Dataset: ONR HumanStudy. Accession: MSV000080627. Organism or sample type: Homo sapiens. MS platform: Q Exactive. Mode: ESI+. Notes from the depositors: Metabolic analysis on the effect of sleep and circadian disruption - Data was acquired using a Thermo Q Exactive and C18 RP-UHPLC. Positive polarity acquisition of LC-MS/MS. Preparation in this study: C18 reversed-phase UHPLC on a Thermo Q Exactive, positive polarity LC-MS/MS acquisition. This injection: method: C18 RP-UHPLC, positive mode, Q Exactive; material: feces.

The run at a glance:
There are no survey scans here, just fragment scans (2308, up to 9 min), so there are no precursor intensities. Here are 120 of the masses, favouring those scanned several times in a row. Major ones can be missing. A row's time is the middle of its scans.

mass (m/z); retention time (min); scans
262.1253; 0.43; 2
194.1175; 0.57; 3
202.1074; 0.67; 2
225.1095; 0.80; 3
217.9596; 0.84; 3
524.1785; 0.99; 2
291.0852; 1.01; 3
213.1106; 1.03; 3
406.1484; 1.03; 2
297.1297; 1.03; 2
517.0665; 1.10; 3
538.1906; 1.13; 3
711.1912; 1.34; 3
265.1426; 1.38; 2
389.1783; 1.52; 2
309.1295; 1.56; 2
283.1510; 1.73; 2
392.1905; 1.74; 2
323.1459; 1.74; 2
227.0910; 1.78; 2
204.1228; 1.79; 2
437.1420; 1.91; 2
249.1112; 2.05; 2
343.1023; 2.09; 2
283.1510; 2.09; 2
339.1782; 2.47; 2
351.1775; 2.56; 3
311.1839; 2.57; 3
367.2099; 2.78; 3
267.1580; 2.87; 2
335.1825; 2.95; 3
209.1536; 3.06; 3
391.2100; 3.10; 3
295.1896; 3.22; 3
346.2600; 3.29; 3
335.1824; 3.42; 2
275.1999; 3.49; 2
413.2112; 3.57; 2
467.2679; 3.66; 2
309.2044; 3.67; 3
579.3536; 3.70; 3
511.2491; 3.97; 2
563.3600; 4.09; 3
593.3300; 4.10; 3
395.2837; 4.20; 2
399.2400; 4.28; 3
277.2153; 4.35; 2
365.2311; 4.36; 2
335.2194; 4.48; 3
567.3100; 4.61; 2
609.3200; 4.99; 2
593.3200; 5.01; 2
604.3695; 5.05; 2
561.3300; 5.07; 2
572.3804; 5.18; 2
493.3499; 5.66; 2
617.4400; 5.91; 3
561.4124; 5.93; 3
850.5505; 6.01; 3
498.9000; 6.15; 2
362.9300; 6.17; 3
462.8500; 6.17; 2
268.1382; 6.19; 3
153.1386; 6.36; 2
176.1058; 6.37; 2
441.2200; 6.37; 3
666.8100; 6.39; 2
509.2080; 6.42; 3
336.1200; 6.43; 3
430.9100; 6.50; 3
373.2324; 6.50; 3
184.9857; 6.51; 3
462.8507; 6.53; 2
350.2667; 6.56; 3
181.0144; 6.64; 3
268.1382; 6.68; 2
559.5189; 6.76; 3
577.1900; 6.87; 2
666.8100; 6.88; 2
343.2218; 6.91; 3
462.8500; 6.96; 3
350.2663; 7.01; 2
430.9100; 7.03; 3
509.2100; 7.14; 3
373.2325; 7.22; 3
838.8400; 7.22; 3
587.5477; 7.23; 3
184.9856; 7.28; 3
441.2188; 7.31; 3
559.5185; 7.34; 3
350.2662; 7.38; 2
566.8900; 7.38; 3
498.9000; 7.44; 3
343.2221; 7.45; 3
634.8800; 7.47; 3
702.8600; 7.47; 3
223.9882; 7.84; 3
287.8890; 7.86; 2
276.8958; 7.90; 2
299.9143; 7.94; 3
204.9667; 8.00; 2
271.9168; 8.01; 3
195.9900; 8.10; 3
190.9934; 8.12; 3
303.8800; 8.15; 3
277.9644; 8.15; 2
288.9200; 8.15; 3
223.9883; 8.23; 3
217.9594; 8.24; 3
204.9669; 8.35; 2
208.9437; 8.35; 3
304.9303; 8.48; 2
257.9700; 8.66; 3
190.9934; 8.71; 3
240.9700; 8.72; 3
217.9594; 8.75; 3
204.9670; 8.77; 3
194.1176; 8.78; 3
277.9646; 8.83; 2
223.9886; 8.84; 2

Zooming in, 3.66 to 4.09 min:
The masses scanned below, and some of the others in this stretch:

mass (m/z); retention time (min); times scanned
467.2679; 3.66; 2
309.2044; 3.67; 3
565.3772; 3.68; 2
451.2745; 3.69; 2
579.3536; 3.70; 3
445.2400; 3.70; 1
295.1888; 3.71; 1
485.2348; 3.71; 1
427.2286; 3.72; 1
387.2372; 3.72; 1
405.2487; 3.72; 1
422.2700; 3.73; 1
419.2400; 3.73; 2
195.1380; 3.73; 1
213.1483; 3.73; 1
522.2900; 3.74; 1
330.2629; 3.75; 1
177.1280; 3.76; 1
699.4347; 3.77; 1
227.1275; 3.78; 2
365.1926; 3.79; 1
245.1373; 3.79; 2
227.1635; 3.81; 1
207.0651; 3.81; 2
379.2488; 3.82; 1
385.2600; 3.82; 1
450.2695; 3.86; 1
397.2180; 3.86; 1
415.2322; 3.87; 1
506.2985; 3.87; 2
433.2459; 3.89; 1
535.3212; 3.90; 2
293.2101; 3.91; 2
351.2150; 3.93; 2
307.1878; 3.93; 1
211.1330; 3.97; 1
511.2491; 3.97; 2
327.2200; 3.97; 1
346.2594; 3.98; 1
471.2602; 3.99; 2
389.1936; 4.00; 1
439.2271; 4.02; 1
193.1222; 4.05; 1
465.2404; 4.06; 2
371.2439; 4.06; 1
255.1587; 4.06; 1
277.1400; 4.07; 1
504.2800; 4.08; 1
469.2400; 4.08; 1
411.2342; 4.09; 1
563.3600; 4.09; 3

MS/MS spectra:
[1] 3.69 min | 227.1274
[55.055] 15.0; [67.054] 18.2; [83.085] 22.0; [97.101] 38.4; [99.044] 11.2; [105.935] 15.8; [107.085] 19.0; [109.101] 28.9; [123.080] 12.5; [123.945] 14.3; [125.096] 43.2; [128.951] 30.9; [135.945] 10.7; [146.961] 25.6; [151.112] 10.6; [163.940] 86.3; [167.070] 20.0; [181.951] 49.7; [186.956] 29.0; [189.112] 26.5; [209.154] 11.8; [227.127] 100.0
Ion formula probably C12H19O4+. Possibly formed in the source.
Annotated peaks: m/z 227.127 C12H19O4+ precursor | m/z 189.112 C9H17O4+ (loss of C3H2) | m/z 167.070 C9H11O3+ (loss of C3H8O) | m/z 151.112 C10H15O+ (loss of C2H4O3) | m/z 109.101 C8H13+ | m/z 107.085 C8H11+ | m/z 99.044 C5H7O2+ | m/z 97.101 C7H13+ | m/z 83.085 C6H11+ | m/z 67.054 C5H7+ | m/z 55.055 C4H7+

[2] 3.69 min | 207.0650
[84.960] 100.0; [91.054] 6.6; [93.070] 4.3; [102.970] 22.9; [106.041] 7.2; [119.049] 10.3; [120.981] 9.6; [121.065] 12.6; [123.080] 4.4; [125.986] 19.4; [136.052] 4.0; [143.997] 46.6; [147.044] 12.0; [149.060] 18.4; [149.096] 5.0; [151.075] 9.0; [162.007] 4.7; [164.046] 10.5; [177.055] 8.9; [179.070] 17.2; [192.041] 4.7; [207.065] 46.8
Ion formula probably C11H11O4+. Much of the strong signal is not assigned to this ion.

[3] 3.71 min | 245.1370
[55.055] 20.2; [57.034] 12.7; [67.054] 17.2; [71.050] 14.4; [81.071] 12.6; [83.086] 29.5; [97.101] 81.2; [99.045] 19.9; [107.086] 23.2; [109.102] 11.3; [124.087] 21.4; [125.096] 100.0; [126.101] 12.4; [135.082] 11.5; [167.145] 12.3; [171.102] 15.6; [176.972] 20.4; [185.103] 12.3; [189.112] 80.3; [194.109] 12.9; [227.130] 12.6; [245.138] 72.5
Ion formula C12H21O5+; adduct and structure open.
Annotated peaks: m/z 245.138 C12H21O5+ precursor | m/z 189.112 C9H17O4+ (loss of C3H4O) | m/z 171.102 C9H15O3+ (loss of C3H6O2) | m/z 109.102 C8H13+ | m/z 107.086 C8H11+ | m/z 99.045 C5H7O2+ | m/z 97.101 C7H13+ | m/z 83.086 C6H11+ | m/z 81.071 C6H9+ | m/z 71.050 C4H7O+ | m/z 67.054 C5H7+ | m/z 57.034 C3H5O+ | m/z 55.055 C4H7+

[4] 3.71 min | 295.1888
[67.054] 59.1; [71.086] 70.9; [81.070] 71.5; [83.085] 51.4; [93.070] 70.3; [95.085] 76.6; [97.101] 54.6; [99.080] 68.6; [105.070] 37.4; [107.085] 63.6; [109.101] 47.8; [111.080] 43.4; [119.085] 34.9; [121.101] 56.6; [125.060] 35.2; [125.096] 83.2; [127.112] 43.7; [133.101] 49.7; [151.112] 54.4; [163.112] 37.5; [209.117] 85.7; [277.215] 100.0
Likely formula C17H26O4 ([M+H]+, ion C17H27O4+).
Annotated peaks: m/z 209.117 C12H17O3+ (loss of C5H10O) | m/z 163.112 C11H15O+ | m/z 151.112 C10H15O+ | m/z 133.101 C10H13+ | m/z 127.112 C8H15O+ | m/z 125.060 C7H9O2+ | m/z 121.101 C9H13+ | m/z 119.085 C9H11+ | m/z 111.080 C7H11O+ | m/z 109.101 C8H13+ | m/z 107.085 C8H11+ | m/z 105.070 C8H9+ | m/z 99.080 C6H11O+ | m/z 97.101 C7H13+ | m/z 95.085 C7H11+ | m/z 93.070 C7H9+ | m/z 83.085 C6H11+ | m/z 81.070 C6H9+ | m/z 71.086 C5H11+ | m/z 67.054 C5H7+

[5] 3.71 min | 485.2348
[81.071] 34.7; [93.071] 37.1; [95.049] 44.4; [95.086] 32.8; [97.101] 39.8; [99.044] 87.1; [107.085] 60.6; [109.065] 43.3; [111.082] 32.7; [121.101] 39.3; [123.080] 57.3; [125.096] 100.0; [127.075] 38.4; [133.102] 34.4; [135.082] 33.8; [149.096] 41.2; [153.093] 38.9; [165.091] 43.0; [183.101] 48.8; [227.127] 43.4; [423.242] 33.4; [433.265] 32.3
Ion formula probably C22H38NaO10+.
Annotated peaks: m/z 227.127 C12H19O4+ | m/z 183.101 C10H15O3+ | m/z 165.091 C10H13O2+ | m/z 149.096 C10H13O+ | m/z 127.075 C7H11O2+ | m/z 121.101 C9H13+ | m/z 111.082 C7H11O+ | m/z 109.065 C7H9O+ | m/z 107.085 C8H11+ | m/z 99.044 C5H7O2+ | m/z 97.101 C7H13+ | m/z 95.086 C7H11+ | m/z 95.049 C6H7O+ | m/z 93.071 C7H9+ | m/z 81.071 C6H9+

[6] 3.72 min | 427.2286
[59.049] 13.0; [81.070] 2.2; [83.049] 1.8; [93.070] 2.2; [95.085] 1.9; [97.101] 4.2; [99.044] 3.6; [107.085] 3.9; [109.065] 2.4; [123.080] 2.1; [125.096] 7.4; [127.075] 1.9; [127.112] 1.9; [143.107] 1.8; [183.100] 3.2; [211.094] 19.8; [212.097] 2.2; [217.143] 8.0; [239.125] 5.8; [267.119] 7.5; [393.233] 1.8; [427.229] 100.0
Ion formula probably C20H36NaO8+.
Annotated peaks: m/z 427.229 C20H36NaO8+ precursor | m/z 267.119 C12H20NaO5+ | m/z 239.125 C11H20NaO4+ | m/z 217.143 C11H21O4+ | m/z 211.094 C9H16NaO4+ | m/z 143.107 C8H15O2+ | m/z 127.112 C8H15O+ | m/z 127.075 C7H11O2+ | m/z 109.065 C7H9O+ | m/z 107.085 C8H11+ | m/z 99.044 C5H7O2+ | m/z 97.101 C7H13+ | m/z 95.085 C7H11+ | m/z 93.070 C7H9+ | m/z 83.049 C5H7O+ | m/z 81.070 C6H9+ | m/z 59.049 C3H7O+

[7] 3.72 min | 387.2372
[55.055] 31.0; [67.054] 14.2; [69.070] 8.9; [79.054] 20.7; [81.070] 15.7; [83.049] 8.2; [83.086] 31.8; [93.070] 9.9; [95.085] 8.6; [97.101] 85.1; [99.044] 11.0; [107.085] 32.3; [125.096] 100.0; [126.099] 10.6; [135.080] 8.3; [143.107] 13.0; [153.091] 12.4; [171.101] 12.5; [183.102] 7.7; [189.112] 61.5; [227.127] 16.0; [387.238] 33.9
Ion formula C20H35O7+; adduct and structure open.
Annotated peaks: m/z 387.238 C20H35O7+ precursor | m/z 227.127 C12H19O4+ | m/z 189.112 C9H17O4+ | m/z 183.102 C10H15O3+ | m/z 171.101 C9H15O3+ | m/z 153.091 C9H13O2+ | m/z 143.107 C8H15O2+ | m/z 135.080 C9H11O+ | m/z 107.085 C8H11+ | m/z 99.044 C5H7O2+ | m/z 97.101 C7H13+ | m/z 95.085 C7H11+ | m/z 93.070 C7H9+ | m/z 83.086 C6H11+ | m/z 83.049 C5H7O+ | m/z 81.070 C6H9+ | m/z 79.054 C6H7+ | m/z 69.070 C5H9+ | m/z 67.054 C5H7+ | m/z 55.055 C4H7+

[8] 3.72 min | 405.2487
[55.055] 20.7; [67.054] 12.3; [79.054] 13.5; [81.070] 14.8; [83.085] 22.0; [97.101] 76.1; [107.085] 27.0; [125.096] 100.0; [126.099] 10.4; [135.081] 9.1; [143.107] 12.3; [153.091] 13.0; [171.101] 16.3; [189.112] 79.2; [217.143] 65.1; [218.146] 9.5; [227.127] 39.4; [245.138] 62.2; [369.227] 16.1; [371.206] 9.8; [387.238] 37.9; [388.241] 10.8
Ion formula probably C20H37O8+.
Annotated peaks: m/z 387.238 C20H35O7+ (loss of H2O) | m/z 371.206 C19H31O7+ | m/z 369.227 C20H33O6+ (loss of 2 H2O) | m/z 245.138 C12H21O5+ | m/z 227.127 C12H19O4+ | m/z 217.143 C11H21O4+ | m/z 189.112 C9H17O4+ | m/z 171.101 C9H15O3+ | m/z 153.091 C9H13O2+ | m/z 143.107 C8H15O2+ | m/z 135.081 C9H11O+ | m/z 107.085 C8H11+ | m/z 97.101 C7H13+ | m/z 83.085 C6H11+ | m/z 81.070 C6H9+ | m/z 79.054 C6H7+ | m/z 67.054 C5H7+ | m/z 55.055 C4H7+

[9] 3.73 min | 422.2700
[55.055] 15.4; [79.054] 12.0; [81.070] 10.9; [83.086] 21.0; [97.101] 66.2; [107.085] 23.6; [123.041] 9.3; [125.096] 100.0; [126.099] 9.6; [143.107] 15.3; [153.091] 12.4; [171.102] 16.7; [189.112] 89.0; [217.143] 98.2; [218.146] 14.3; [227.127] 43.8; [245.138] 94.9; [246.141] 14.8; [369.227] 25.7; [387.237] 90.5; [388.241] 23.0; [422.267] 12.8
Low-mass fragments fit 107.085 C8H11+, 97.101 C7H13+, 83.086 C6H11+, 81.070 C6H9+, 79.054 C6H7+, 55.055 C4H7+.

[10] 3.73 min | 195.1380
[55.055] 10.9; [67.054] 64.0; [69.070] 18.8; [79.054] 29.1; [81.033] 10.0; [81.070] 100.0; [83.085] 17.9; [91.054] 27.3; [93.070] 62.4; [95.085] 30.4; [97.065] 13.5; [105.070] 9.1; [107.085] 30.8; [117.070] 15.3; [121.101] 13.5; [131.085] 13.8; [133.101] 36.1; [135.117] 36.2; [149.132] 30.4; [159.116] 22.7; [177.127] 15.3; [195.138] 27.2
Ion formula C12H19O2+; adduct and structure open.
Annotated peaks: m/z 195.138 C12H19O2+ precursor | m/z 177.127 C12H17O+ (loss of H2O) | m/z 159.116 C12H15+ (loss of 2 H2O) | m/z 149.132 C11H17+ (loss of CH2O2) | m/z 135.117 C10H15+ (loss of C2H4O2) | m/z 133.101 C10H13+ (loss of C2H6O2) | m/z 131.085 C10H11+ | m/z 121.101 C9H13+ (loss of C3H6O2) | m/z 117.070 C9H9+ | m/z 107.085 C8H11+ (loss of C4H8O2) | m/z 105.070 C8H9+ (loss of C4H10O2) | m/z 97.065 C6H9O+ (loss of C6H10O) | m/z 95.085 C7H11+ | m/z 93.070 C7H9+ | m/z 91.054 C7H7+ | m/z 83.085 C6H11+ | m/z 81.070 C6H9+ | m/z 81.033 C5H5O+ | m/z 79.054 C6H7+ | m/z 69.070 C5H9+ | m/z 67.054 C5H7+ | m/z 55.055 C4H7+

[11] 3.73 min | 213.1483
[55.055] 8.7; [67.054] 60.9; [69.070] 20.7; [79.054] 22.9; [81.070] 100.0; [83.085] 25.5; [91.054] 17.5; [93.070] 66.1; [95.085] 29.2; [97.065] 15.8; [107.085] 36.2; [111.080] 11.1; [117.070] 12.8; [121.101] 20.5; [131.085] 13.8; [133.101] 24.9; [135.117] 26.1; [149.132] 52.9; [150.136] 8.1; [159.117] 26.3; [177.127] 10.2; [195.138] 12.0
Ion formula C12H21O3+; adduct and structure open.
Annotated peaks: m/z 195.138 C12H19O2+ (loss of H2O) | m/z 177.127 C12H17O+ (loss of 2 H2O) | m/z 159.117 C12H15+ (loss of 3 H2O) | m/z 149.132 C11H17+ (loss of CH2O2 + H2O) | m/z 135.117 C10H15+ (loss of C2H6O3) | m/z 133.101 C10H13+ | m/z 131.085 C10H11+ | m/z 121.101 C9H13+ (loss of C3H8O3) | m/z 117.070 C9H9+ | m/z 111.080 C7H11O+ | m/z 107.085 C8H11+ | m/z 97.065 C6H9O+ | m/z 95.085 C7H11+ | m/z 93.070 C7H9+ | m/z 91.054 C7H7+ | m/z 83.085 C6H11+ | m/z 81.070 C6H9+ | m/z 79.054 C6H7+ | m/z 69.070 C5H9+ | m/z 67.054 C5H7+ | m/z 55.055 C4H7+

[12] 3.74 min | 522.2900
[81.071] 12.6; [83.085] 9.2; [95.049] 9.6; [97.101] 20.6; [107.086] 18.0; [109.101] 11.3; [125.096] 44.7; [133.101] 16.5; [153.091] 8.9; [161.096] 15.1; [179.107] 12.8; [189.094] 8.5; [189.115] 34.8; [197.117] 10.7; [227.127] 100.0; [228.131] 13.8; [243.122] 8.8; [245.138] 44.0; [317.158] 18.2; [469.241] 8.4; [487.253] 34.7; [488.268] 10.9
Ion formula probably C24H44NO11+.
Annotated peaks: m/z 487.253 C24H39O10+ (loss of H2O + NH3) | m/z 469.241 C24H37O9+ (loss of 2 H2O + NH3) | m/z 317.158 C15H25O7+ | m/z 245.138 C12H21O5+ | m/z 243.122 C12H19O5+ | m/z 227.127 C12H19O4+ | m/z 197.117 C11H17O3+ | m/z 189.115 C12H15NO+• | m/z 179.107 C11H15O2+ | m/z 161.096 C11H13O+ | m/z 153.091 C9H13O2+ | m/z 133.101 C10H13+ | m/z 109.101 C8H13+ | m/z 107.086 C8H11+ | m/z 97.101 C7H13+ | m/z 95.049 C6H7O+ | m/z 83.085 C6H11+ | m/z 81.071 C6H9+

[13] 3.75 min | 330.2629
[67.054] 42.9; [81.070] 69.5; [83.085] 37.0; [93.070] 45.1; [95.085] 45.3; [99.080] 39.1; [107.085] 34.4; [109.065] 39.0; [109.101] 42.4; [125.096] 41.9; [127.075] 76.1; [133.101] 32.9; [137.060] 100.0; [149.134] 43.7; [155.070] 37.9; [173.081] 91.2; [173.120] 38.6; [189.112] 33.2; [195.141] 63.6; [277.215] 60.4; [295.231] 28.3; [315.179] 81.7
Ion formula C18H36NO4+; adduct and structure open.
Annotated peaks: m/z 277.215 C18H29O2+ (loss of 2 H2O + NH3) | m/z 189.112 C9H17O4+ | m/z 173.120 C12H15N+• | m/z 173.081 C8H13O4+ | m/z 155.070 C8H11O3+ | m/z 137.060 C8H9O2+ | m/z 133.101 C10H13+ | m/z 127.075 C7H11O2+ | m/z 109.101 C8H13+ | m/z 109.065 C7H9O+ | m/z 107.085 C8H11+ | m/z 99.080 C6H11O+ | m/z 95.085 C7H11+ | m/z 93.070 C7H9+ | m/z 83.085 C6H11+ | m/z 81.070 C6H9+ | m/z 67.054 C5H7+

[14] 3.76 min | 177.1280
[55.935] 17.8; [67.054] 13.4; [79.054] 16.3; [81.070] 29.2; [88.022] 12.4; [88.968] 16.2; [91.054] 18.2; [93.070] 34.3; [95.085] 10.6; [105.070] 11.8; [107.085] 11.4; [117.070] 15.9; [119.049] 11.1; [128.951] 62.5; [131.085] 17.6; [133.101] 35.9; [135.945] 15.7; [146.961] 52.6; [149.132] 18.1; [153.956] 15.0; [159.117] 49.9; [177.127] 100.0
Ion formula C12H17O+; adduct and structure open.
Annotated peaks: m/z 177.127 C12H17O+ precursor | m/z 159.117 C12H15+ (loss of H2O) | m/z 149.132 C11H17+ (loss of CO) | m/z 133.101 C10H13+ (loss of C2H4O) | m/z 131.085 C10H11+ (loss of C2H6O) | m/z 119.049 C8H7O+ (loss of C4H10) | m/z 117.070 C9H9+ (loss of C3H8O) | m/z 107.085 C8H11+ (loss of C4H6O) | m/z 105.070 C8H9+ (loss of C4H8O) | m/z 95.085 C7H11+ (loss of C5H6O) | m/z 93.070 C7H9+ (loss of C5H8O) | m/z 91.054 C7H7+ (loss of C5H10O) | m/z 81.070 C6H9+ (loss of C6H8O) | m/z 79.054 C6H7+ (loss of C6H10O) | m/z 67.054 C5H7+

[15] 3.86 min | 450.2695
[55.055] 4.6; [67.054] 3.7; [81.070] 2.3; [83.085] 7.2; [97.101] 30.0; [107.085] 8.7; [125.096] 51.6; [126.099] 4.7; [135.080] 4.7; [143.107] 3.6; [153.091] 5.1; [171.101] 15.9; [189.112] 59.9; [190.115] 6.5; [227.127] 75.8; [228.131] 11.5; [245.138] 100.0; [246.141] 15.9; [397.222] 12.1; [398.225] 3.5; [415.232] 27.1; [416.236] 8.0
Ion formula probably C21H40NO9+.
Annotated peaks: m/z 415.232 C21H35O8+ (loss of H2O + NH3) | m/z 397.222 C21H33O7+ (loss of 2 H2O + NH3) | m/z 245.138 C12H21O5+ | m/z 227.127 C12H19O4+ | m/z 189.112 C9H17O4+ | m/z 171.101 C9H15O3+ | m/z 153.091 C9H13O2+ | m/z 135.080 C9H11O+ | m/z 107.085 C8H11+ | m/z 97.101 C7H13+ | m/z 83.085 C6H11+ | m/z 55.055 C4H7+

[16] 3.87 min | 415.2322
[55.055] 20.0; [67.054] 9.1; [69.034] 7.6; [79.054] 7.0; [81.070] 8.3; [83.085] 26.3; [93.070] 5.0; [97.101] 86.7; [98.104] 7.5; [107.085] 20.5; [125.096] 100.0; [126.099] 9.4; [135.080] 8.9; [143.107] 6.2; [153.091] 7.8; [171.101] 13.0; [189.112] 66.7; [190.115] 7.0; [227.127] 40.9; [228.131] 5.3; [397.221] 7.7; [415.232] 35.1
Ion formula C21H35O8+; adduct and structure open.
Annotated peaks: m/z 415.232 C21H35O8+ precursor | m/z 397.221 C21H33O7+ (loss of H2O) | m/z 227.127 C12H19O4+ | m/z 189.112 C9H17O4+ | m/z 171.101 C9H15O3+ | m/z 153.091 C9H13O2+ | m/z 143.107 C8H15O2+ | m/z 135.080 C9H11O+ | m/z 107.085 C8H11+ | m/z 97.101 C7H13+ | m/z 93.070 C7H9+ | m/z 83.085 C6H11+ | m/z 81.070 C6H9+ | m/z 79.054 C6H7+ | m/z 69.034 C4H5O+ | m/z 67.054 C5H7+ | m/z 55.055 C4H7+

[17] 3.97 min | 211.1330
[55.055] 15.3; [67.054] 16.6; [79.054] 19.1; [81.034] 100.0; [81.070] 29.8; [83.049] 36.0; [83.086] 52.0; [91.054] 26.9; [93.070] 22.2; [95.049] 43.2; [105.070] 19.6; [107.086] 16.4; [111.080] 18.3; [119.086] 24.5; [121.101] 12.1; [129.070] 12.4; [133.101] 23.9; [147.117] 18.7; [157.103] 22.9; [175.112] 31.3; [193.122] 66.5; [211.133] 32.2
Ion formula C12H19O3+; adduct and structure open.
Annotated peaks: m/z 211.133 C12H19O3+ precursor | m/z 193.122 C12H17O2+ (loss of H2O) | m/z 175.112 C12H15O+ (loss of 2 H2O) | m/z 147.117 C11H15+ (loss of CH2O2 + H2O) | m/z 133.101 C10H13+ (loss of C2H6O3) | m/z 129.070 C10H9+ | m/z 121.101 C9H13+ (loss of C3H6O3) | m/z 119.086 C9H11+ (loss of C3H8O3) | m/z 111.080 C7H11O+ | m/z 107.086 C8H11+ | m/z 105.070 C8H9+ | m/z 95.049 C6H7O+ | m/z 93.070 C7H9+ | m/z 91.054 C7H7+ | m/z 83.086 C6H11+ | m/z 83.049 C5H7O+ | m/z 81.070 C6H9+ | m/z 81.034 C5H5O+ | m/z 79.054 C6H7+ | m/z 67.054 C5H7+ | m/z 55.055 C4H7+

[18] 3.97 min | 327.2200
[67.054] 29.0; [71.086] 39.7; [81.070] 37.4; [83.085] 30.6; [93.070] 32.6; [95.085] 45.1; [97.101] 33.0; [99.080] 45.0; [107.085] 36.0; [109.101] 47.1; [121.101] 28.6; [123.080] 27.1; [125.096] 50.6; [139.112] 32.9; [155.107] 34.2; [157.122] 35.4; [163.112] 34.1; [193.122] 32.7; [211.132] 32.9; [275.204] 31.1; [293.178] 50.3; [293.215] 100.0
Low-mass fragments fit 121.101 C9H13+, 109.101 C8H13+, 107.085 C8H11+, 97.101 C7H13+, 95.085 C7H11+, 93.070 C7H9+, 83.085 C6H11+, 81.070 C6H9+, 71.086 C5H11+, 67.054 C5H7+.

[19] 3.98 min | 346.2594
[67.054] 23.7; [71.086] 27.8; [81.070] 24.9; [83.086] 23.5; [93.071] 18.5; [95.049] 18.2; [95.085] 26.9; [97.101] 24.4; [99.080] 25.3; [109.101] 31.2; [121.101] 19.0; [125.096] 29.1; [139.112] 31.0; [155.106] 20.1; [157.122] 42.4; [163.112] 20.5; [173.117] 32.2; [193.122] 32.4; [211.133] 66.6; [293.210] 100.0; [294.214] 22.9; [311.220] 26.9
Likely formula C18H32O5 ([M+NH4]+, ion C18H36NO5+).
Annotated peaks: m/z 311.220 C18H31O4+ (loss of H2O + NH3) | m/z 293.210 C18H29O3+ (loss of 2 H2O + NH3) | m/z 173.117 C9H17O3+ | m/z 163.112 C11H15O+ | m/z 157.122 C9H17O2+ | m/z 155.106 C9H15O2+ | m/z 139.112 C9H15O+ | m/z 121.101 C9H13+ | m/z 109.101 C8H13+ | m/z 99.080 C6H11O+ | m/z 97.101 C7H13+ | m/z 95.085 C7H11+ | m/z 95.049 C6H7O+ | m/z 93.071 C7H9+ | m/z 83.086 C6H11+ | m/z 81.070 C6H9+ | m/z 71.086 C5H11+ | m/z 67.054 C5H7+

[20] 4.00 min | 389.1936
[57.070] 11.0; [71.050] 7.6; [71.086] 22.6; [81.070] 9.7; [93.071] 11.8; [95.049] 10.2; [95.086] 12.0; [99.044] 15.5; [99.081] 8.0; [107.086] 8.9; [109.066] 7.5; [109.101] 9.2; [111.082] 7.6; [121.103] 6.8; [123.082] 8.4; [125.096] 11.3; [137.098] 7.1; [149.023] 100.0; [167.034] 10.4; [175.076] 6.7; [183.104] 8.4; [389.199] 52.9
Low-mass fragments fit 109.101 C8H13+, 107.086 C8H11+, 99.081 C6H11O+, 95.086 C7H11+, 93.071 C7H9+, 81.070 C6H9+, 71.086 C5H11+, 71.050 C4H7O+, 57.070 C4H9+.

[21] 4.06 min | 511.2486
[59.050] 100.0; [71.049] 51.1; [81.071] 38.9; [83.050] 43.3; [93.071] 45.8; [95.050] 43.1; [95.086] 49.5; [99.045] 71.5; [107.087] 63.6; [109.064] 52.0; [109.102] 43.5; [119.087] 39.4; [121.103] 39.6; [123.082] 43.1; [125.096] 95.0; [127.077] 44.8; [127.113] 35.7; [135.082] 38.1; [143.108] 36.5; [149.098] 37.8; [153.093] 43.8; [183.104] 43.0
Likely formula C24H40O10 ([M+Na]+, ion C24H40NaO10+).
Annotated peaks: m/z 109.102 C8H13+ | m/z 109.064 C7H9O+ | m/z 107.087 C8H11+ | m/z 99.045 C5H7O2+ | m/z 95.086 C7H11+ | m/z 95.050 C6H7O+ | m/z 93.071 C7H9+ | m/z 83.050 C5H7O+ | m/z 81.071 C6H9+ | m/z 71.049 C4H7O+ | m/z 59.050 C3H7O+

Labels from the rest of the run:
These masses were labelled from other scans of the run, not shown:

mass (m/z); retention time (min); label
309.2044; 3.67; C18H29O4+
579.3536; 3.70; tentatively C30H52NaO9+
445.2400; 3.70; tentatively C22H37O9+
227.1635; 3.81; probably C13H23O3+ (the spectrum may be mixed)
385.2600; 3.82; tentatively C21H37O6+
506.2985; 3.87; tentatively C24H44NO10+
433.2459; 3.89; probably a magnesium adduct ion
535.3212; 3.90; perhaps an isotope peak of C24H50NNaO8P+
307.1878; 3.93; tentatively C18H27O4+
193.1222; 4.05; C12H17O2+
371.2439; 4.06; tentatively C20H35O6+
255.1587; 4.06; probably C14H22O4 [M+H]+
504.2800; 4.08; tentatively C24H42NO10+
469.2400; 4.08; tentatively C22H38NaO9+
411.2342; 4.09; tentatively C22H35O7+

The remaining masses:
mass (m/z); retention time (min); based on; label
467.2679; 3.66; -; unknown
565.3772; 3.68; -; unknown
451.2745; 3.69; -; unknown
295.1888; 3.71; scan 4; probably C17H26O4 [M+H]+
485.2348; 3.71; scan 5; tentatively C22H38NaO10+
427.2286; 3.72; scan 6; tentatively C20H36NaO8+
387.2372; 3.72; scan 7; C20H35O7+
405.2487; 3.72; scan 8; tentatively C20H37O8+
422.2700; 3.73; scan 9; unknown
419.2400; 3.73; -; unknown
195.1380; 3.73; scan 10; C12H19O2+
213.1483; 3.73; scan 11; C12H21O3+
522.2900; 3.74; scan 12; tentatively C24H44NO11+
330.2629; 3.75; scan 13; C18H36NO4+
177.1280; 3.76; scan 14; C12H17O+
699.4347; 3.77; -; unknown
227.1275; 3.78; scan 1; tentatively C12H19O4+
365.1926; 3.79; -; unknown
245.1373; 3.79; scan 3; C12H21O5+
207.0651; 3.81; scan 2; tentatively C11H11O4+ (the spectrum may be mixed)
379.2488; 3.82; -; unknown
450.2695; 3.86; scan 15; tentatively C21H40NO9+
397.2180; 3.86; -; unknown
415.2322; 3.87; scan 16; C21H35O8+
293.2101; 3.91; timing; probably [M+H-2H2O]+ of the molecule that gives 346.2594 (C18H32O5)
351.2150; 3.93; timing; probably [M+Na]+ of the molecule that gives 346.2594 (C18H32O5)
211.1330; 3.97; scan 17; C12H19O3+
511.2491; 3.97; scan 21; probably C24H40O10 [M+Na]+
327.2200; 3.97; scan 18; unknown
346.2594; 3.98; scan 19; probably C18H32O5 [M+NH4]+
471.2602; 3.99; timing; probably [M+H-H2O]+ of the molecule that gives 511.2491 (C24H40O10)
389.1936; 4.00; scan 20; unknown
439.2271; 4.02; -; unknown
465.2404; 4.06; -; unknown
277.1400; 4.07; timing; probably [M+Na]+ of the molecule that gives 255.1587 (C14H22O4)
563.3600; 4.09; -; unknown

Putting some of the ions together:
- At 3.97 min, 2 masses probably come from one molecule, C24H40O10: 511.2491 [M+Na]+ and 471.2602 [M+H-H2O]+.
- At 3.98 min, 3 masses probably come from one molecule, C18H32O5: 346.2594 [M+NH4]+, 351.2150 [M+Na]+ and 293.2101 [M+H-2H2O]+.
- At 4.06 min, 2 masses probably come from one molecule, C14H22O4: 255.1587 [M+H]+ and 277.1400 [M+Na]+.